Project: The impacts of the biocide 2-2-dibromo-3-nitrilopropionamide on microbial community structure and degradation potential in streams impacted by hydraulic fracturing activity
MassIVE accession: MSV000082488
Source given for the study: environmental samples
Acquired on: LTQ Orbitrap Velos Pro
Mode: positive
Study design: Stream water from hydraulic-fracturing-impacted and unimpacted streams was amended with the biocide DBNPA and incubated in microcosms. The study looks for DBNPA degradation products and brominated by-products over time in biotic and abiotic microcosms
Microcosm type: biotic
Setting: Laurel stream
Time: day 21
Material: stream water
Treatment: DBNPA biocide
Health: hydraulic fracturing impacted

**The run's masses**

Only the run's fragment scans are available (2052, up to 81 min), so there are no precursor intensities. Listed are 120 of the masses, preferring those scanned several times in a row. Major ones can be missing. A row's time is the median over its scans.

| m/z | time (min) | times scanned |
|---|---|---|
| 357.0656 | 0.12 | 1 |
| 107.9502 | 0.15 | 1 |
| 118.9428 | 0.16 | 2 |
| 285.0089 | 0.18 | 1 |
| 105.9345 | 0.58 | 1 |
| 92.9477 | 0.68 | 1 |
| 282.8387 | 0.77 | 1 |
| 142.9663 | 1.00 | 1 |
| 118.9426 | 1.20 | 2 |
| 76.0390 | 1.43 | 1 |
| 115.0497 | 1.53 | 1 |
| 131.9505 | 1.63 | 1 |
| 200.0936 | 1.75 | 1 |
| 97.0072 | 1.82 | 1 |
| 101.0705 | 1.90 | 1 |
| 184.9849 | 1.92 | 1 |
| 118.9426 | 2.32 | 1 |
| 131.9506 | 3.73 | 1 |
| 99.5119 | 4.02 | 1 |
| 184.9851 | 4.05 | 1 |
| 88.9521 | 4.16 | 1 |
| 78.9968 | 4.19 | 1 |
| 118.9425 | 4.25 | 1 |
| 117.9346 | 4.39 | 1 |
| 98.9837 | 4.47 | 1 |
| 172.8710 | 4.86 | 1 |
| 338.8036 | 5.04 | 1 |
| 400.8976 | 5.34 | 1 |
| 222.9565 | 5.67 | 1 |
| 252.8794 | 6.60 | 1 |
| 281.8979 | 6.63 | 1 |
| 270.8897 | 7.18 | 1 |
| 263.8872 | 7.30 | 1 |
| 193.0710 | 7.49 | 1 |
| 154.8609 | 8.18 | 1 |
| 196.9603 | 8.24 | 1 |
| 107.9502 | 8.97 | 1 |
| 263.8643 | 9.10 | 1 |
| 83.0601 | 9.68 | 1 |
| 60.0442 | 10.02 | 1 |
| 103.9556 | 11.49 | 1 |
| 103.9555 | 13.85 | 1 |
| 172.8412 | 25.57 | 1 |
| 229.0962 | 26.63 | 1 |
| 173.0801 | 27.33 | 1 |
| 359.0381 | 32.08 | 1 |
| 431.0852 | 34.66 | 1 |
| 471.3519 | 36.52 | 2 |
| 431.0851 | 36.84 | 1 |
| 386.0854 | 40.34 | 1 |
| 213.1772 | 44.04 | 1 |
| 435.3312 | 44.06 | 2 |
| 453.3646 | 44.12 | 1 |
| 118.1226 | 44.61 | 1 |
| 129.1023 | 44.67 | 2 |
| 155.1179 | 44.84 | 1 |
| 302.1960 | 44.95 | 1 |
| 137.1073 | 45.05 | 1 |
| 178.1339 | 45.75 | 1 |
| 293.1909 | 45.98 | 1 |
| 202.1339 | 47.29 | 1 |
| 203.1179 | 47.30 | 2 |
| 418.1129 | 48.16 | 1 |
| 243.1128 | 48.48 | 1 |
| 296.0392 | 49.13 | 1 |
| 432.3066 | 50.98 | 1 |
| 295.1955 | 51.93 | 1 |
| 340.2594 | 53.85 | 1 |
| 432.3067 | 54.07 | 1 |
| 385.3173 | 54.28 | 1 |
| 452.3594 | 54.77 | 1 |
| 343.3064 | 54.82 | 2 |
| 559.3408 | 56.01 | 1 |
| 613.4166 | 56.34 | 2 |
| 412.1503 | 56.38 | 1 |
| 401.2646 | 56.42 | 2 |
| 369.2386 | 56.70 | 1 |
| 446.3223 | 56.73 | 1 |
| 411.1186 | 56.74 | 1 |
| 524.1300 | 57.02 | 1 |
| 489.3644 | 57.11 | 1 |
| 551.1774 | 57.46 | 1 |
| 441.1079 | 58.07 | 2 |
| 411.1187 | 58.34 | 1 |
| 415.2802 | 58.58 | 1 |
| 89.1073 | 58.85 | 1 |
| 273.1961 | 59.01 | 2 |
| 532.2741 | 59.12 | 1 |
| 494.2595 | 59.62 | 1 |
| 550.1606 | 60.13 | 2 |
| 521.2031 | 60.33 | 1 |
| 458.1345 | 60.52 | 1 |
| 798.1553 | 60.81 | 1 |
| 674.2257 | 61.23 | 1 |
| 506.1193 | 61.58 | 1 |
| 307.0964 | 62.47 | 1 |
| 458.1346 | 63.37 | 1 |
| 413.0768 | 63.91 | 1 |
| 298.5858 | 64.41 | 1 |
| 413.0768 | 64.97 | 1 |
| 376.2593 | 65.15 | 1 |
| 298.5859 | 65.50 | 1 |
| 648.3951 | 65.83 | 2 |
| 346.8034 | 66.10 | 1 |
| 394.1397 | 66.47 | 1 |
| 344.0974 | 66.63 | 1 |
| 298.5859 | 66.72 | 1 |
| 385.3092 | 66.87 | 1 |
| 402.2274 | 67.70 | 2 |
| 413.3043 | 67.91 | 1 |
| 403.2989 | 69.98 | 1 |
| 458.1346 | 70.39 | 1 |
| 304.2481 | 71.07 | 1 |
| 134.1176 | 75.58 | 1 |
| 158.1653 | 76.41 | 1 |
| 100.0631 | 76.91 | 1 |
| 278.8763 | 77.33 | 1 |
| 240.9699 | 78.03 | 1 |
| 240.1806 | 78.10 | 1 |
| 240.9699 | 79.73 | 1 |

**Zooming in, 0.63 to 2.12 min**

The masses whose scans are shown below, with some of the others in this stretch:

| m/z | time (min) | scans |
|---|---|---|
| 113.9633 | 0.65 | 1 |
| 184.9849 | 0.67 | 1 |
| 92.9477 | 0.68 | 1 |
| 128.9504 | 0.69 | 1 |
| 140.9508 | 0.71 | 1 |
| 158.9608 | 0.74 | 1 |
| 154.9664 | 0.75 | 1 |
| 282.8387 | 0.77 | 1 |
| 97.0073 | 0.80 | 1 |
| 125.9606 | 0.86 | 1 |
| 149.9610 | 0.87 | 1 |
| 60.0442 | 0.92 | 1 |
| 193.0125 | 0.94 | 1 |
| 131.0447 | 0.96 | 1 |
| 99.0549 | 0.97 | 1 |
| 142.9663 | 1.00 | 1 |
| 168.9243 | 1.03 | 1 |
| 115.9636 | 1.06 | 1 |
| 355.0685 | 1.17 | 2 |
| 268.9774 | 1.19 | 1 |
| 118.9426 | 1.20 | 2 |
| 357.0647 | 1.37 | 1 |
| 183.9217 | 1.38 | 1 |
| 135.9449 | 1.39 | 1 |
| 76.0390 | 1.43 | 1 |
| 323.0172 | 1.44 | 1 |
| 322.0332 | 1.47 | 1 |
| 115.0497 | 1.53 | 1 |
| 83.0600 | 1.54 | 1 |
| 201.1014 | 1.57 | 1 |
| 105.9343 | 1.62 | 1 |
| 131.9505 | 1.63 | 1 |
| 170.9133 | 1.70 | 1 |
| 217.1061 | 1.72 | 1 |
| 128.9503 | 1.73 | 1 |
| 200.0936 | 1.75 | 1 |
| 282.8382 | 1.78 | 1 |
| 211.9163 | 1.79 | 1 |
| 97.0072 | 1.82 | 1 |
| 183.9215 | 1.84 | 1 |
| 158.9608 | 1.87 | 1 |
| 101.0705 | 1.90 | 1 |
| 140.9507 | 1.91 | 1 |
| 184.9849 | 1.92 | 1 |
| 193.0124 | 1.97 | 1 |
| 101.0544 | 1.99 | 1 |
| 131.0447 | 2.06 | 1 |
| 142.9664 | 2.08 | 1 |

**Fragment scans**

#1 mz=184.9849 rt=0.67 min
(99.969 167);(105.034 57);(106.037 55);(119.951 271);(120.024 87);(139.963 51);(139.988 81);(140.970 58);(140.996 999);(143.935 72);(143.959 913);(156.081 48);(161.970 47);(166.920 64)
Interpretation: Reads as inorganic or metal-containing ion. Confidence 0.80.

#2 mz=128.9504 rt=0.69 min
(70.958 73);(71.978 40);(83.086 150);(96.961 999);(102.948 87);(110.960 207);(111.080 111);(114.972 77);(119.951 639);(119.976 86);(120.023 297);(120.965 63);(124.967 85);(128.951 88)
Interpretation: Likely formula C2H2Cl2O2 ([M+H]+, ion C2H3Cl2O2+). Much of the strong signal is not assigned to this ion.

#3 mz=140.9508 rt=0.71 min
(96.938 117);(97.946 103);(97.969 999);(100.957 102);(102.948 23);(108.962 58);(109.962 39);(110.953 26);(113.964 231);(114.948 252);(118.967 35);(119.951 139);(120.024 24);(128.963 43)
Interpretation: Reads as inorganic or metal-containing ion. Confidence 0.80.

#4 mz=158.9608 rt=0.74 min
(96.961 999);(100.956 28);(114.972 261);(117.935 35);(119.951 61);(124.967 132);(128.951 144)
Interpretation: Reads as inorganic or metal-containing ion. Confidence 0.80.

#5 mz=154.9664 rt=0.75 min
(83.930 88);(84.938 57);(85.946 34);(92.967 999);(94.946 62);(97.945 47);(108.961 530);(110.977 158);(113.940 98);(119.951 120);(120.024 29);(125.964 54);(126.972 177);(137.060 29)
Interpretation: Reads as inorganic or metal-containing ion. Confidence 0.80.

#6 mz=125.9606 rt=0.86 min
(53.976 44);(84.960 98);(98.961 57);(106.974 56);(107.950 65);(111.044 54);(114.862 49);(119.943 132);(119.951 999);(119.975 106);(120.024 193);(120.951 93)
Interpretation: Reads as inorganic or metal-containing ion. Confidence 0.80.

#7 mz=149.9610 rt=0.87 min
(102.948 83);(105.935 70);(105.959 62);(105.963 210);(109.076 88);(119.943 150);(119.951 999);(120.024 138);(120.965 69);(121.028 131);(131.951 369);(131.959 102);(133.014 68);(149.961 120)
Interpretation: Reads as inorganic or metal-containing ion. Confidence 0.80.

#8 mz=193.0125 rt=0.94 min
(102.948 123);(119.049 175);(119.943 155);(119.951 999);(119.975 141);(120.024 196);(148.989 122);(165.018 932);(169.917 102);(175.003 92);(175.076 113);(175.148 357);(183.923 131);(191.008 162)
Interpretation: Likely formula C9H4O5 ([M+H]+, ion C9H5O5+). Much of the strong signal is not assigned to this ion.

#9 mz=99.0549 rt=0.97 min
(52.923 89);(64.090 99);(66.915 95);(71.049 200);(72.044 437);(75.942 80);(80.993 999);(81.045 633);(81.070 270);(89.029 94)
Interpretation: Likely formula C4H6N2O ([M+H]+, ion C4H7N2O+).

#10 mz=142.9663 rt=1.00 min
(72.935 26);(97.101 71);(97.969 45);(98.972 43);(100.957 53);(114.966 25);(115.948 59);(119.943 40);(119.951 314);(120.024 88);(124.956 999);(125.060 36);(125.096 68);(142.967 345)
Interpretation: Reads as inorganic or metal-containing ion. Confidence 0.80.

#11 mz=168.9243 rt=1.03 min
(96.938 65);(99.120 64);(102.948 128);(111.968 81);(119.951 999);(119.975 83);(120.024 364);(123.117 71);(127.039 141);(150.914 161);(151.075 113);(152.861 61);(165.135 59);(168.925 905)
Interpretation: Precursor loses H2O to 150.914. No formula scored well. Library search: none.

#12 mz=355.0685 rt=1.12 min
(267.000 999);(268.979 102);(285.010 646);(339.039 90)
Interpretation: Reads as siloxane background ion. Confidence 0.95.

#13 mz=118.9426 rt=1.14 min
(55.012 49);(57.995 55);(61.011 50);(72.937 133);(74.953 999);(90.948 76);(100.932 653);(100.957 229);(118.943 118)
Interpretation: Reads as inorganic or metal-containing ion. Confidence 0.80.

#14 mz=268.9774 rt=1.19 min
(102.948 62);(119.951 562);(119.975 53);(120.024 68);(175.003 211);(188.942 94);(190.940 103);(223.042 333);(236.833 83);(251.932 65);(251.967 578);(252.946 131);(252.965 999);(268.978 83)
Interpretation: Reads as inorganic or metal-containing ion. Confidence 0.80.

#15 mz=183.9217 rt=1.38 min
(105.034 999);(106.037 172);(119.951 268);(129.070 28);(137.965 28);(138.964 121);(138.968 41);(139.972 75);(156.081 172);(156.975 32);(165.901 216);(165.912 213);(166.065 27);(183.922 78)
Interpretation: Precursor loses H2O to 165.912. No formula scored well. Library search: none.

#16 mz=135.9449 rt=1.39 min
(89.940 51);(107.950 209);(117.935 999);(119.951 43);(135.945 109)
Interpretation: Reads as inorganic or metal-containing ion. Confidence 0.80.

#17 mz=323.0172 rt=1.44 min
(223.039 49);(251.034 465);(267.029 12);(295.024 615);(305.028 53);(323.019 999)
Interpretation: Precursor loses CO to 295.024. Ranked ion formulas (unconfirmed): C9H11N2O9S+, score 0.26; C11H8N4O6P+, score 0.16. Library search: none.

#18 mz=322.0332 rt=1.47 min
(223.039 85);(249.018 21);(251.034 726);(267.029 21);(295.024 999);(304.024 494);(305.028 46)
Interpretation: Precursor loses H2O to 304.024, HCN to 295.024. Ranked ion formulas (unconfirmed): C9H12N3O8S+, score 0.66. The first would be C9H11N3O8S as [M+H]+. Assuming C9H12N3O8S+: assigned product ions: 304.024 C9H10N3O7S+, 295.024 C8H11N2O8S+, 251.034 C7H11N2O6S+, 223.039 C6H11N2O5S+. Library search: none.

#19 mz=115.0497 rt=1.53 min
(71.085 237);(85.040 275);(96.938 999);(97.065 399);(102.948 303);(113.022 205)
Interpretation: Best ion formula, uncertain: C4H7N2O2+. Much of the strong signal is not assigned to this ion.

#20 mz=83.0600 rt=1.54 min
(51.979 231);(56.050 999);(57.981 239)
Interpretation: Likely formula C4H6N2 ([M+H]+, ion C4H7N2+). Confidence 0.99. Likely class: Azoles.
Candidates for C4H6N2 [M+H]+, with the chance of each: Fomepizole, Cc1cn[nH]c1, p=30%; 1-Methylimidazole, Cn1ccnc1, p=6%; 4-methylimidazole, Cc1cnc[nH]1, p=4%; other, p=60%
Annotated peaks: 56.050 C3H6N+ (HCN lost)

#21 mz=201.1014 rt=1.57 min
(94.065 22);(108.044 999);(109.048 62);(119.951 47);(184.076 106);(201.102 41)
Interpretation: Likely formula C12H12N2O ([M+H]+, ion C12H13N2O+). Confidence 0.86. Likely class: Benzene and substituted derivatives.
Candidates for C12H12N2O [M+H]+, with the chance of each: 4,4`-Oxydianiline, Nc1ccc(Oc2ccc(N)cc2)cc1, p=12%; other, p=88%
Annotated peaks: 108.044 C6H6NO+ (C6H7N lost); 184.076 C12H10NO+ (NH3 lost); 201.102 C12H13N2O+ precursor

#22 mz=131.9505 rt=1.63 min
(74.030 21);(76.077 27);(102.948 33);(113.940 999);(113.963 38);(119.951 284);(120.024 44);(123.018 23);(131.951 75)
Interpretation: Reads as inorganic or metal-containing ion. Confidence 0.80.

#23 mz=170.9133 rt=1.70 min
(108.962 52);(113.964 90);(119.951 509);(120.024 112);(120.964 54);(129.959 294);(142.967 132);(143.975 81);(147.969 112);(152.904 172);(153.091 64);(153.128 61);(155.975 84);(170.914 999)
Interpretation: Reads as inorganic or metal-containing ion. Confidence 0.80.

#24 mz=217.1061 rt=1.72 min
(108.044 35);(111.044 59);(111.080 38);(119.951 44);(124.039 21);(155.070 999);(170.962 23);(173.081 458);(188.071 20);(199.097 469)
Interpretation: Best ion formula, uncertain: C10H17O5+. This spectrum alone may not be enough to confirm it. Confidence 0.71.
Candidates, with the chance of each: bis(2-hydroxyethyl) hexanedioate, O=C(CCCCC(=O)OCCO)OCCO as [M+H-H2O]+, p=9%; Lactone G (AA-DEG), O=C1CCCCC(=O)OCCOCCO1 as [M+H]+, p=9%; 6-[2-(2-hydroxyethoxy)ethoxy]-6-oxohexanoic acid, O=C(O)CCCCC(=O)OCCOCCO as [M+H-H2O]+, p=6%; other, p=76%
Annotated peaks: 111.044 C6H7O2+; 155.070 C8H11O3+ (C2H6O2 lost); 173.081 C8H13O4+ (C2H4O lost); 199.097 C10H15O4+ (H2O lost)

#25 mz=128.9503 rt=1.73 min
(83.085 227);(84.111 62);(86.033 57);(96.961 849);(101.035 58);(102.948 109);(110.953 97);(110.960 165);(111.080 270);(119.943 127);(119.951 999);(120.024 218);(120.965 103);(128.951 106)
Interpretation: Best ion formula, uncertain: C2H3Cl2O2+. Much of the strong signal is not assigned to this ion.

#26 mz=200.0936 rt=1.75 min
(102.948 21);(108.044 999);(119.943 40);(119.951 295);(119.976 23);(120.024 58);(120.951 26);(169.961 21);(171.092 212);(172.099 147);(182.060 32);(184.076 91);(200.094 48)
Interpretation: Precursor loses CO to 172.099. No formula scored well. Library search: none.

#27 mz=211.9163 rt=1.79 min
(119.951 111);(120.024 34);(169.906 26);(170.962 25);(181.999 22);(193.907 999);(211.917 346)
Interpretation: Reads as inorganic or metal-containing ion. Confidence 0.80.

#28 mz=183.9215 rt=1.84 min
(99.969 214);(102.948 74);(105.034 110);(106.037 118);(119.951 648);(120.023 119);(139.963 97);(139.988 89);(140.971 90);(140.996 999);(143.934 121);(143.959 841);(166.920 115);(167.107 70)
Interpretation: Reads as inorganic or metal-containing ion. Confidence 0.80.

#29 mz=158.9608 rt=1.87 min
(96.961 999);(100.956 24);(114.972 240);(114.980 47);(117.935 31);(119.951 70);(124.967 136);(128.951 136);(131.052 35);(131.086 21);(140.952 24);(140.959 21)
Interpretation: Reads as inorganic or metal-containing ion. Confidence 0.80.

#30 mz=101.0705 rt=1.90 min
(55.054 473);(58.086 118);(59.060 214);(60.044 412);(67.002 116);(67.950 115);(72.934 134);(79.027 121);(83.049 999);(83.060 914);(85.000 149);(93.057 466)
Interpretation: Best ion formula, uncertain: C4H9N2O+. This spectrum alone may not be enough to confirm it. Much of the strong signal is not assigned to this ion.

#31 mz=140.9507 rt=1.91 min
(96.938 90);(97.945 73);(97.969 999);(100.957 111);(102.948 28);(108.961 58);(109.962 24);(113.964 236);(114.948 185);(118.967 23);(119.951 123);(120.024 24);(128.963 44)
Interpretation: Reads as inorganic or metal-containing ion. Confidence 0.80.

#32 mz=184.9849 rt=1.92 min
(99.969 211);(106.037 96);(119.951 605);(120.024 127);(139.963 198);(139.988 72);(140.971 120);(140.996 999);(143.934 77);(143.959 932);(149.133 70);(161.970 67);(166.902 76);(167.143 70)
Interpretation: Reads as inorganic or metal-containing ion. Confidence 0.80.

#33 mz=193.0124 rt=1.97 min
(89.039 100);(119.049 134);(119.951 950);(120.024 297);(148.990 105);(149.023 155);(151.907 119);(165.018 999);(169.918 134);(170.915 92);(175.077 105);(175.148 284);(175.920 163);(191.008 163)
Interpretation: Likely formula C9H4O5 ([M+H]+, ion C9H5O5+). Much of the strong signal is not assigned to this ion.

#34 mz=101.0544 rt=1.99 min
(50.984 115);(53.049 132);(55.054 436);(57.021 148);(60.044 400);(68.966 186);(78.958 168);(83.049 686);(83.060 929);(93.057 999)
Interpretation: No formula scored well. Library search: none.

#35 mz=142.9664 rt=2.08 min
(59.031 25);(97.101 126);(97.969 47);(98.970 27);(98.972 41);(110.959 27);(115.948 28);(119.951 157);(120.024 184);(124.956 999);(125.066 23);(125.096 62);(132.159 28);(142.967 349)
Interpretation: Reads as inorganic or metal-containing ion. Confidence 0.80.

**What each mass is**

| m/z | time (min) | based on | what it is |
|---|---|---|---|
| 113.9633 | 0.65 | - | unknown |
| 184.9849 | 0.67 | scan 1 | probably an inorganic or metal-containing ion |
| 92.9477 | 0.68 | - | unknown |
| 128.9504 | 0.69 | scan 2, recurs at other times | probably C2H2Cl2O2 [M+H]+ (the spectrum may be mixed) (perhaps background, or a peak's tail) |
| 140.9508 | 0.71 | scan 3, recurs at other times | probably an inorganic or metal-containing ion (perhaps background, or a peak's tail) |
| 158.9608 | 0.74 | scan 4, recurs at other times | probably an inorganic or metal-containing ion (perhaps background, or a peak's tail) |
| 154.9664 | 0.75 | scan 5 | probably an inorganic or metal-containing ion |
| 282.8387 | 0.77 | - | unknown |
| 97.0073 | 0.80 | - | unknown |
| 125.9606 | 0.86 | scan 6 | probably an inorganic or metal-containing ion |
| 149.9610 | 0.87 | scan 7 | probably an inorganic or metal-containing ion |
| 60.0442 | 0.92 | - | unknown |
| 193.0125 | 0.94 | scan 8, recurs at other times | probably C9H4O5 [M+H]+ (the spectrum may be mixed) (perhaps background, or a peak's tail) |
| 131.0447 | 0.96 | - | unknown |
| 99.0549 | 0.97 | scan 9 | probably C4H6N2O [M+H]+ |
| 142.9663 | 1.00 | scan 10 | probably an inorganic or metal-containing ion |
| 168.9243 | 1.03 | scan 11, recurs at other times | unknown (perhaps background, or a peak's tail) |
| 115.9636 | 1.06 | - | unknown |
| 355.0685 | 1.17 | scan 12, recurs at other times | probably a siloxane background ion (perhaps background, or a peak's tail) |
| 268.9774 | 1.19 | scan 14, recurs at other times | probably an inorganic or metal-containing ion (perhaps background, or a peak's tail) |
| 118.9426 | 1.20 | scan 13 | probably an inorganic or metal-containing ion |
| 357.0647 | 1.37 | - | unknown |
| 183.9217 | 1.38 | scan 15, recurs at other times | unknown (perhaps background, or a peak's tail) |
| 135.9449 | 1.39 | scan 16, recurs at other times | probably an inorganic or metal-containing ion (perhaps background, or a peak's tail) |
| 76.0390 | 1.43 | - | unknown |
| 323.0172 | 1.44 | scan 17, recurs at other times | unknown (perhaps background, or a peak's tail) |
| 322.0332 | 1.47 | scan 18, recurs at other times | unknown (perhaps background, or a peak's tail) |
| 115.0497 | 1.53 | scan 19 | tentatively C4H7N2O2+ (the spectrum may be mixed) |
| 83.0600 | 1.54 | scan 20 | probably C4H6N2 [M+H]+ |
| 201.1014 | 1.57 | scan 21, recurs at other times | probably C12H12N2O [M+H]+ (perhaps background, or a peak's tail) |
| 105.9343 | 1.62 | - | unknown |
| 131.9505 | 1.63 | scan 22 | probably an inorganic or metal-containing ion |
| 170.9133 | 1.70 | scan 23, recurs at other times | probably an inorganic or metal-containing ion (perhaps background, or a peak's tail) |
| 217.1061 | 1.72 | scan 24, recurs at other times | tentatively C10H17O5+ (perhaps background, or a peak's tail) |
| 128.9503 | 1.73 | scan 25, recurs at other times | tentatively C2H3Cl2O2+ (the spectrum may be mixed) (perhaps background, or a peak's tail) |
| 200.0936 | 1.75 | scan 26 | unknown |
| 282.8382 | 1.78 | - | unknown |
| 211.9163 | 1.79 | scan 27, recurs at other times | probably an inorganic or metal-containing ion (perhaps background, or a peak's tail) |
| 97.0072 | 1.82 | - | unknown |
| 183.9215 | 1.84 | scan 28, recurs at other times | probably an inorganic or metal-containing ion (perhaps background, or a peak's tail) |
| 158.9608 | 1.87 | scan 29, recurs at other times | probably an inorganic or metal-containing ion (perhaps background, or a peak's tail) |
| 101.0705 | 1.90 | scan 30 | tentatively C4H9N2O+ (the spectrum may be mixed) |
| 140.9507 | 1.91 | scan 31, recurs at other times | probably an inorganic or metal-containing ion (perhaps background, or a peak's tail) |
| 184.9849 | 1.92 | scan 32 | probably an inorganic or metal-containing ion |
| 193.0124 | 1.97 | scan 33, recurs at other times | probably C9H4O5 [M+H]+ (the spectrum may be mixed) (perhaps background, or a peak's tail) |
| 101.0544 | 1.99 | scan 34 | unknown |
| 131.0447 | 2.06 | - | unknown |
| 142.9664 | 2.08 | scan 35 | probably an inorganic or metal-containing ion |